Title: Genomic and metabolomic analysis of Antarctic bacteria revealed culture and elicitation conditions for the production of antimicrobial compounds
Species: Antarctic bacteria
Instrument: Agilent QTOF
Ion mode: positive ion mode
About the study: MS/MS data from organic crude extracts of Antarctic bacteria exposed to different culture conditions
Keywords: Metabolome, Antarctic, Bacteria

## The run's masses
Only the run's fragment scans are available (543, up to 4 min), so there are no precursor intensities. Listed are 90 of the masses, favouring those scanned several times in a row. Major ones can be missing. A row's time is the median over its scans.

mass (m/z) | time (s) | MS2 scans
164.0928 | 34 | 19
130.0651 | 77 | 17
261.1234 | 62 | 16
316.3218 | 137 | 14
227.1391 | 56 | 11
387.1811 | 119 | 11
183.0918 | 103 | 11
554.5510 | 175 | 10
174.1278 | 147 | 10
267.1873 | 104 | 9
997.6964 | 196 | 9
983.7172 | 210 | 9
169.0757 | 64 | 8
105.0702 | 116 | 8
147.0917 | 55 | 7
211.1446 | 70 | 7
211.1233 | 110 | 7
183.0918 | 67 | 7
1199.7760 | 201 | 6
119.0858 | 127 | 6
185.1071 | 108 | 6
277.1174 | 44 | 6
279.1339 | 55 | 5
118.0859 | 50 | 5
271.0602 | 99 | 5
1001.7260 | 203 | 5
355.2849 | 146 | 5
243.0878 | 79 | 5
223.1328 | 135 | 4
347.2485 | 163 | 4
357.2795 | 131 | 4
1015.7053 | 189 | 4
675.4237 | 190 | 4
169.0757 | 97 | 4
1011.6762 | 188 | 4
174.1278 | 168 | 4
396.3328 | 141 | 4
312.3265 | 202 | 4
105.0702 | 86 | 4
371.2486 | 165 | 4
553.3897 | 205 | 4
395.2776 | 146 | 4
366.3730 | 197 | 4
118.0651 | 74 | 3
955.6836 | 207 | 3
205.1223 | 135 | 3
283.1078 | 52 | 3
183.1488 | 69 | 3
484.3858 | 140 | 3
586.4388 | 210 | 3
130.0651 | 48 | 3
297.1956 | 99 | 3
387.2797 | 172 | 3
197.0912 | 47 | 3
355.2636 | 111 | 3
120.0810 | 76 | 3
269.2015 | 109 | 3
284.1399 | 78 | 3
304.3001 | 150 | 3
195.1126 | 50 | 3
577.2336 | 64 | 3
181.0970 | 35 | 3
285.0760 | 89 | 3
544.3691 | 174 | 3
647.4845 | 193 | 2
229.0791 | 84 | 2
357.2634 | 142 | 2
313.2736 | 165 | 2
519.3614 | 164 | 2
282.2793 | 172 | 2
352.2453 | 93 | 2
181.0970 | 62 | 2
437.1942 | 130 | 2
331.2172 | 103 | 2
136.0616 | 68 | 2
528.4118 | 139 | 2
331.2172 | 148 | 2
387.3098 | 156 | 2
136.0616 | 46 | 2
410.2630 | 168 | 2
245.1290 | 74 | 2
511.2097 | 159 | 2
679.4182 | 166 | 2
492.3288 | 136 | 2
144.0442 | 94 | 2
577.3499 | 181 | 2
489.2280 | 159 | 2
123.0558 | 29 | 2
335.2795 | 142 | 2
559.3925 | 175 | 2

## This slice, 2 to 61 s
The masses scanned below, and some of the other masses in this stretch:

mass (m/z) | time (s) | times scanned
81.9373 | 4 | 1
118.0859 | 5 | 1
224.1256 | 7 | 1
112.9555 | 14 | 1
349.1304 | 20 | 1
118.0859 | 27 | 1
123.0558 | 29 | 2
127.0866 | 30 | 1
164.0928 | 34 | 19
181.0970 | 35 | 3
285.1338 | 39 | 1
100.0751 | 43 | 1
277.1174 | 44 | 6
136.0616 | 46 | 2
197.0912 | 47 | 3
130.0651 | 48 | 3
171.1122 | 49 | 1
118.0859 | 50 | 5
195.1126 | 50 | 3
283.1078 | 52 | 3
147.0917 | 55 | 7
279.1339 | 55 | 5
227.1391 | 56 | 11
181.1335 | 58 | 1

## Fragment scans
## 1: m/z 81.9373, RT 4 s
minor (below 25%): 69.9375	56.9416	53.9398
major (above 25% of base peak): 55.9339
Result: Reads as inorganic or metal-containing ion.

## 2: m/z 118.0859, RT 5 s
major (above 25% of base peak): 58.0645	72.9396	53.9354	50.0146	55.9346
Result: The ion is C5H12NO2+. Some main peaks are unassigned, so the spectrum may be mixed.

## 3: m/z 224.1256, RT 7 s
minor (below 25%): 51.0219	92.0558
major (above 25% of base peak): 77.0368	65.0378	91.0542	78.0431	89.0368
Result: Tentative composition C12H18NO3+. This scan alone may not settle the call.
Peaks:
- 51.0219 = C4H3+
- 65.0378 = C5H5+
- 77.0368 = C6H5+
- 89.0368 = C7H5+
- 91.0542 = C7H7+

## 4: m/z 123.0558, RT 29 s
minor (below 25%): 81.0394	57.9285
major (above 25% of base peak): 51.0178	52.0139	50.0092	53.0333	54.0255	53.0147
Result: The ion is C6H7N2O+. This scan alone may not settle the call. Some main peaks are unassigned, so the spectrum may be mixed.

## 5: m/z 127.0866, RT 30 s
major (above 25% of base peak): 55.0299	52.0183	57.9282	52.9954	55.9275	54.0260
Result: Tentative composition C6H11N2O+.
Peaks:
- 52.0183 = C3H2N+ loss of C3H9NO
- 55.0299 = C2H3N2+ loss of C4H8O

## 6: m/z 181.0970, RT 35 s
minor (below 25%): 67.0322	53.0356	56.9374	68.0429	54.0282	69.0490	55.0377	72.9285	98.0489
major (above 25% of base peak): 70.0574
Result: Tentative composition C9H13N2O2+. This scan alone may not settle the call. Some main peaks are unassigned, so the spectrum may be mixed.

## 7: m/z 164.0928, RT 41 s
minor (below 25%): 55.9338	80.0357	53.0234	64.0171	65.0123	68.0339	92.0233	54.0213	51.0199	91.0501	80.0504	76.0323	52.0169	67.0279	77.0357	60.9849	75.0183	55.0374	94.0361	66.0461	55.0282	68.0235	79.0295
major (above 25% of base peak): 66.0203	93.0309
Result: Ion C7H10N5+, likely [M+H]+ of C7H9N5; structure open.
Peaks:
- 52.0169 = C3H2N+
- 64.0171 = C4H2N+
- 65.0123 = C3HN2+ loss of C4H9N3
- 67.0279 = C3H3N2+ loss of C4H7N3
- 80.0504 = C5H6N+ loss of C2H4N4
- 92.0233 = C4H2N3+ loss of C3H8N2
Possible structures for C7H9N5 [M+H]+ (probability):
- 6-dimethylaminopurine, CN(C)c1ncnc2nc[nH]c12, p=0.10
- something else, p=0.90

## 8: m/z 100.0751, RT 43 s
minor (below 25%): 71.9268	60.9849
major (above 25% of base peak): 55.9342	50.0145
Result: The ion is C5H10NO+. Some main peaks are unassigned, so the spectrum may be mixed.

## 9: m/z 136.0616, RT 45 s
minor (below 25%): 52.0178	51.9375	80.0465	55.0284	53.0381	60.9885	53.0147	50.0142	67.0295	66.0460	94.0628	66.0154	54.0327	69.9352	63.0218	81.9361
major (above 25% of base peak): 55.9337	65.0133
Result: Tentative composition C5H6N5+. Some main peaks are unassigned, so the spectrum may be mixed.

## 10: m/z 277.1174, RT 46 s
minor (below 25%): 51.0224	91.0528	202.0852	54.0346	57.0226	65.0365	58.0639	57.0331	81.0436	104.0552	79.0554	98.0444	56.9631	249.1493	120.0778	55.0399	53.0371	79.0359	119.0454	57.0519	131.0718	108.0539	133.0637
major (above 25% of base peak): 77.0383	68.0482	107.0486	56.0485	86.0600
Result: [M+H]+ of C14H16N2O4; a weak lead is cyclo(3-Hydroxy-Pro-Tyr), O=C1NC(Cc2ccc(O)cc2)C(=O)N2CC(O)CC12 or something close to it. Class: Carboxylic acids and derivatives.
Peaks:
- 51.0224 = C4H3+
- 53.0371 = C4H5+
- 54.0346 = C3H4N+
- 56.0485 = C3H6N+
- 57.0331 = C3H5O+
- 58.0639 = C3H8N+
- 68.0482 = C4H6N+
- 77.0383 = C6H5+
- 79.0554 = C6H7+
- 81.0436 = C4H5N2+
- 86.0600 = C4H8NO+
- 91.0528 = C7H7+
- 107.0486 = C7H7O+
- 119.0454 = C3H7N2O3+
- 133.0637 = C9H9O+
- 202.0852 = C12H12NO2+ loss of C2H5NO2

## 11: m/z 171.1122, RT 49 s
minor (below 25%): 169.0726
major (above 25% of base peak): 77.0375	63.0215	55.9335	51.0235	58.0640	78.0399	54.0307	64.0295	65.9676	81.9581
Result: Ion C8H15N2O2+, likely [M+H]+ of C8H14N2O2; structure open. This scan alone may not settle the call.
Peaks:
- 51.0235 = C4H3+
- 58.0640 = C3H8N+
- 63.0215 = C5H3+
- 77.0375 = C6H5+

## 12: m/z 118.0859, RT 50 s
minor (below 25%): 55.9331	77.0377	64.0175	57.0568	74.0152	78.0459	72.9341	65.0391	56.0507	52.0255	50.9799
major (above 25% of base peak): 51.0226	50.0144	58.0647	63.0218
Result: Tentative composition C5H12NO2+.
Peaks:
- 51.0226 = C4H3+
- 56.0507 = C3H6N+ loss of C2H6O2
- 58.0647 = C3H8N+ loss of C2H4O2
- 65.0391 = C5H5+ loss of 2 H2O + NH3

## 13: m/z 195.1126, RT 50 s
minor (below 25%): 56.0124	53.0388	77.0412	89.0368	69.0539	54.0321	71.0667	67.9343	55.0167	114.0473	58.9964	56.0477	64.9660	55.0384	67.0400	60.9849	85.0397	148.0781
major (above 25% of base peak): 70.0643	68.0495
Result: [M+H]+ of C10H14N2O2; probably O=C1C2CCCN2C(=O)C2CCCN12 or a near isomer.
Peaks:
- 53.0388 = C4H5+
- 54.0321 = C3H4N+
- 55.0167 = C3H3O+
- 56.0124 = C2H2NO+
- 56.0477 = C3H6N+
- 68.0495 = C4H6N+
- 70.0643 = C4H8N+
- 89.0368 = C7H5+

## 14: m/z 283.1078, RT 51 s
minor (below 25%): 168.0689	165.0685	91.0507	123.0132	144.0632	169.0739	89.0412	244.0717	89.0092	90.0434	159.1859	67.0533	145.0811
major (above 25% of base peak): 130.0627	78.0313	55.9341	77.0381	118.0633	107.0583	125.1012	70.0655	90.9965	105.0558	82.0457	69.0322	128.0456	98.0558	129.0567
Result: Ion C16H15N2O3+, likely [M+H]+ of C16H14N2O3; structure open. This scan alone may not settle the call.
Peaks:
- 67.0533 = C5H7+
- 69.0322 = C4H5O+
- 70.0655 = C4H8N+
- 77.0381 = C6H5+
- 91.0507 = C2H7N2O2+
- 105.0558 = C4H9O3+
- 118.0633 = C8H8N+
- 165.0685 = C13H9+
- 169.0739 = C11H9N2+

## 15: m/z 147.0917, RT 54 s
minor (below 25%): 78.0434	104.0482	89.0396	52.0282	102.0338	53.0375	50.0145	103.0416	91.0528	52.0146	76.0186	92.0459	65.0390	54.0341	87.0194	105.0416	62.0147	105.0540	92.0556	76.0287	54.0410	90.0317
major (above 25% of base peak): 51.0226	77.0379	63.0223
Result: Likely Dimethylbenzimidazole, Cc1cc2nc[nH]c2cc1C (C9H10N2, [M+H]+).
Peaks:
- 51.0226 = C4H3+ loss of C5H8N2
- 53.0375 = C4H5+ loss of C5H6N2
- 63.0223 = C5H3+ loss of C4H8N2
- 65.0390 = C5H5+ loss of C4H6N2
- 77.0379 = C6H5+ phenyl
- 89.0396 = C7H5+ loss of C2H6N2
- 91.0528 = C7H7+ loss of C2H4N2
- 102.0338 = C7H4N+ loss of C2H7N
- 104.0482 = C7H6N+ loss of C2H5N
Possible structures for C9H10N2 [M+H]+ (probability):
- Dimethylbenzimidazole, Cc1cc2nc[nH]c2cc1C, p=0.72
- something else, p=0.28

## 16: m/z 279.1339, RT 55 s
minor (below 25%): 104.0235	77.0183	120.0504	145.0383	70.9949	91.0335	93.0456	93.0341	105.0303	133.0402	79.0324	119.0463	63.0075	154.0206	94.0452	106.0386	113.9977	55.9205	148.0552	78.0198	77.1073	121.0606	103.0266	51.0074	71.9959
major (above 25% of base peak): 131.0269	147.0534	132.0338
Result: The ion is C14H19N2O4+. This scan alone may not settle the call. Some main peaks are unassigned, so the spectrum may be mixed.

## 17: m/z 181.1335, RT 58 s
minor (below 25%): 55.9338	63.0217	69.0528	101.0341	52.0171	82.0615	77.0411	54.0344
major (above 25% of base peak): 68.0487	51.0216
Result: Ion C10H17N2O+, likely [M+H]+ of C10H16N2O; structure open.
Peaks:
- 51.0216 = C4H3+
- 52.0171 = C3H2N+
- 54.0344 = C3H4N+
- 63.0217 = C5H3+
- 68.0487 = C4H6N+

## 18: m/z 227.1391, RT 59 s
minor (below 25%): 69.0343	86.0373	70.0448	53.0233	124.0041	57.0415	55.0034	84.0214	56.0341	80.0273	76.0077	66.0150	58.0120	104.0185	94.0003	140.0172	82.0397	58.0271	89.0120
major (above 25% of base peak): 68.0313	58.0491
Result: Tentative composition C11H19N2O3+. This scan alone may not settle the call. Some main peaks are unassigned, so the spectrum may be mixed.

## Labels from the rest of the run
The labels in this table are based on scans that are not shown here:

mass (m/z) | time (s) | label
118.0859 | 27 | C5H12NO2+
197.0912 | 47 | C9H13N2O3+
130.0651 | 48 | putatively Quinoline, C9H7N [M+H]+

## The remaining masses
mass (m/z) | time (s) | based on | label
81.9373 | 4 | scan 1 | probably an inorganic or metal-containing ion
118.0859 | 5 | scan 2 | probably C5H12NO2+ (the spectrum may be mixed)
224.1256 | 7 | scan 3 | tentatively C12H18NO3+
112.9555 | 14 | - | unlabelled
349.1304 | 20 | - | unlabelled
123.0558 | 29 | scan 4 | probably C6H7N2O+ (the spectrum may be mixed)
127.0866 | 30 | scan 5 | tentatively C6H11N2O+
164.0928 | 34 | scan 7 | probably C7H9N5 [M+H]+
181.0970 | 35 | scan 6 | tentatively C9H13N2O2+ (the spectrum may be mixed)
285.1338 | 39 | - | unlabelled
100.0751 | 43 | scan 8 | probably C5H10NO+ (the spectrum may be mixed)
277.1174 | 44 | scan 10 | tentatively cyclo(3-Hydroxy-Pro-Tyr) or an isomer, C14H16N2O4 [M+H]+
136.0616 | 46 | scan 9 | tentatively C5H6N5+ (the spectrum may be mixed)
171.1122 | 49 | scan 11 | probably C8H14N2O2 [M+H]+
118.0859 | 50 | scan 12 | tentatively C5H12NO2+
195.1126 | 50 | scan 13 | likely O=C1C2CCCN2C(=O)C2CCCN12 or an isomer, C10H14N2O2 [M+H]+
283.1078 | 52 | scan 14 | probably C16H14N2O3 [M+H]+
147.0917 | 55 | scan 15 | likely Dimethylbenzimidazole, C9H10N2 [M+H]+
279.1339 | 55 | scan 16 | probably C14H19N2O4+ (the spectrum may be mixed)
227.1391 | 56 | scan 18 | tentatively C11H19N2O3+ (the spectrum may be mixed)
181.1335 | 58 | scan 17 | probably C10H16N2O [M+H]+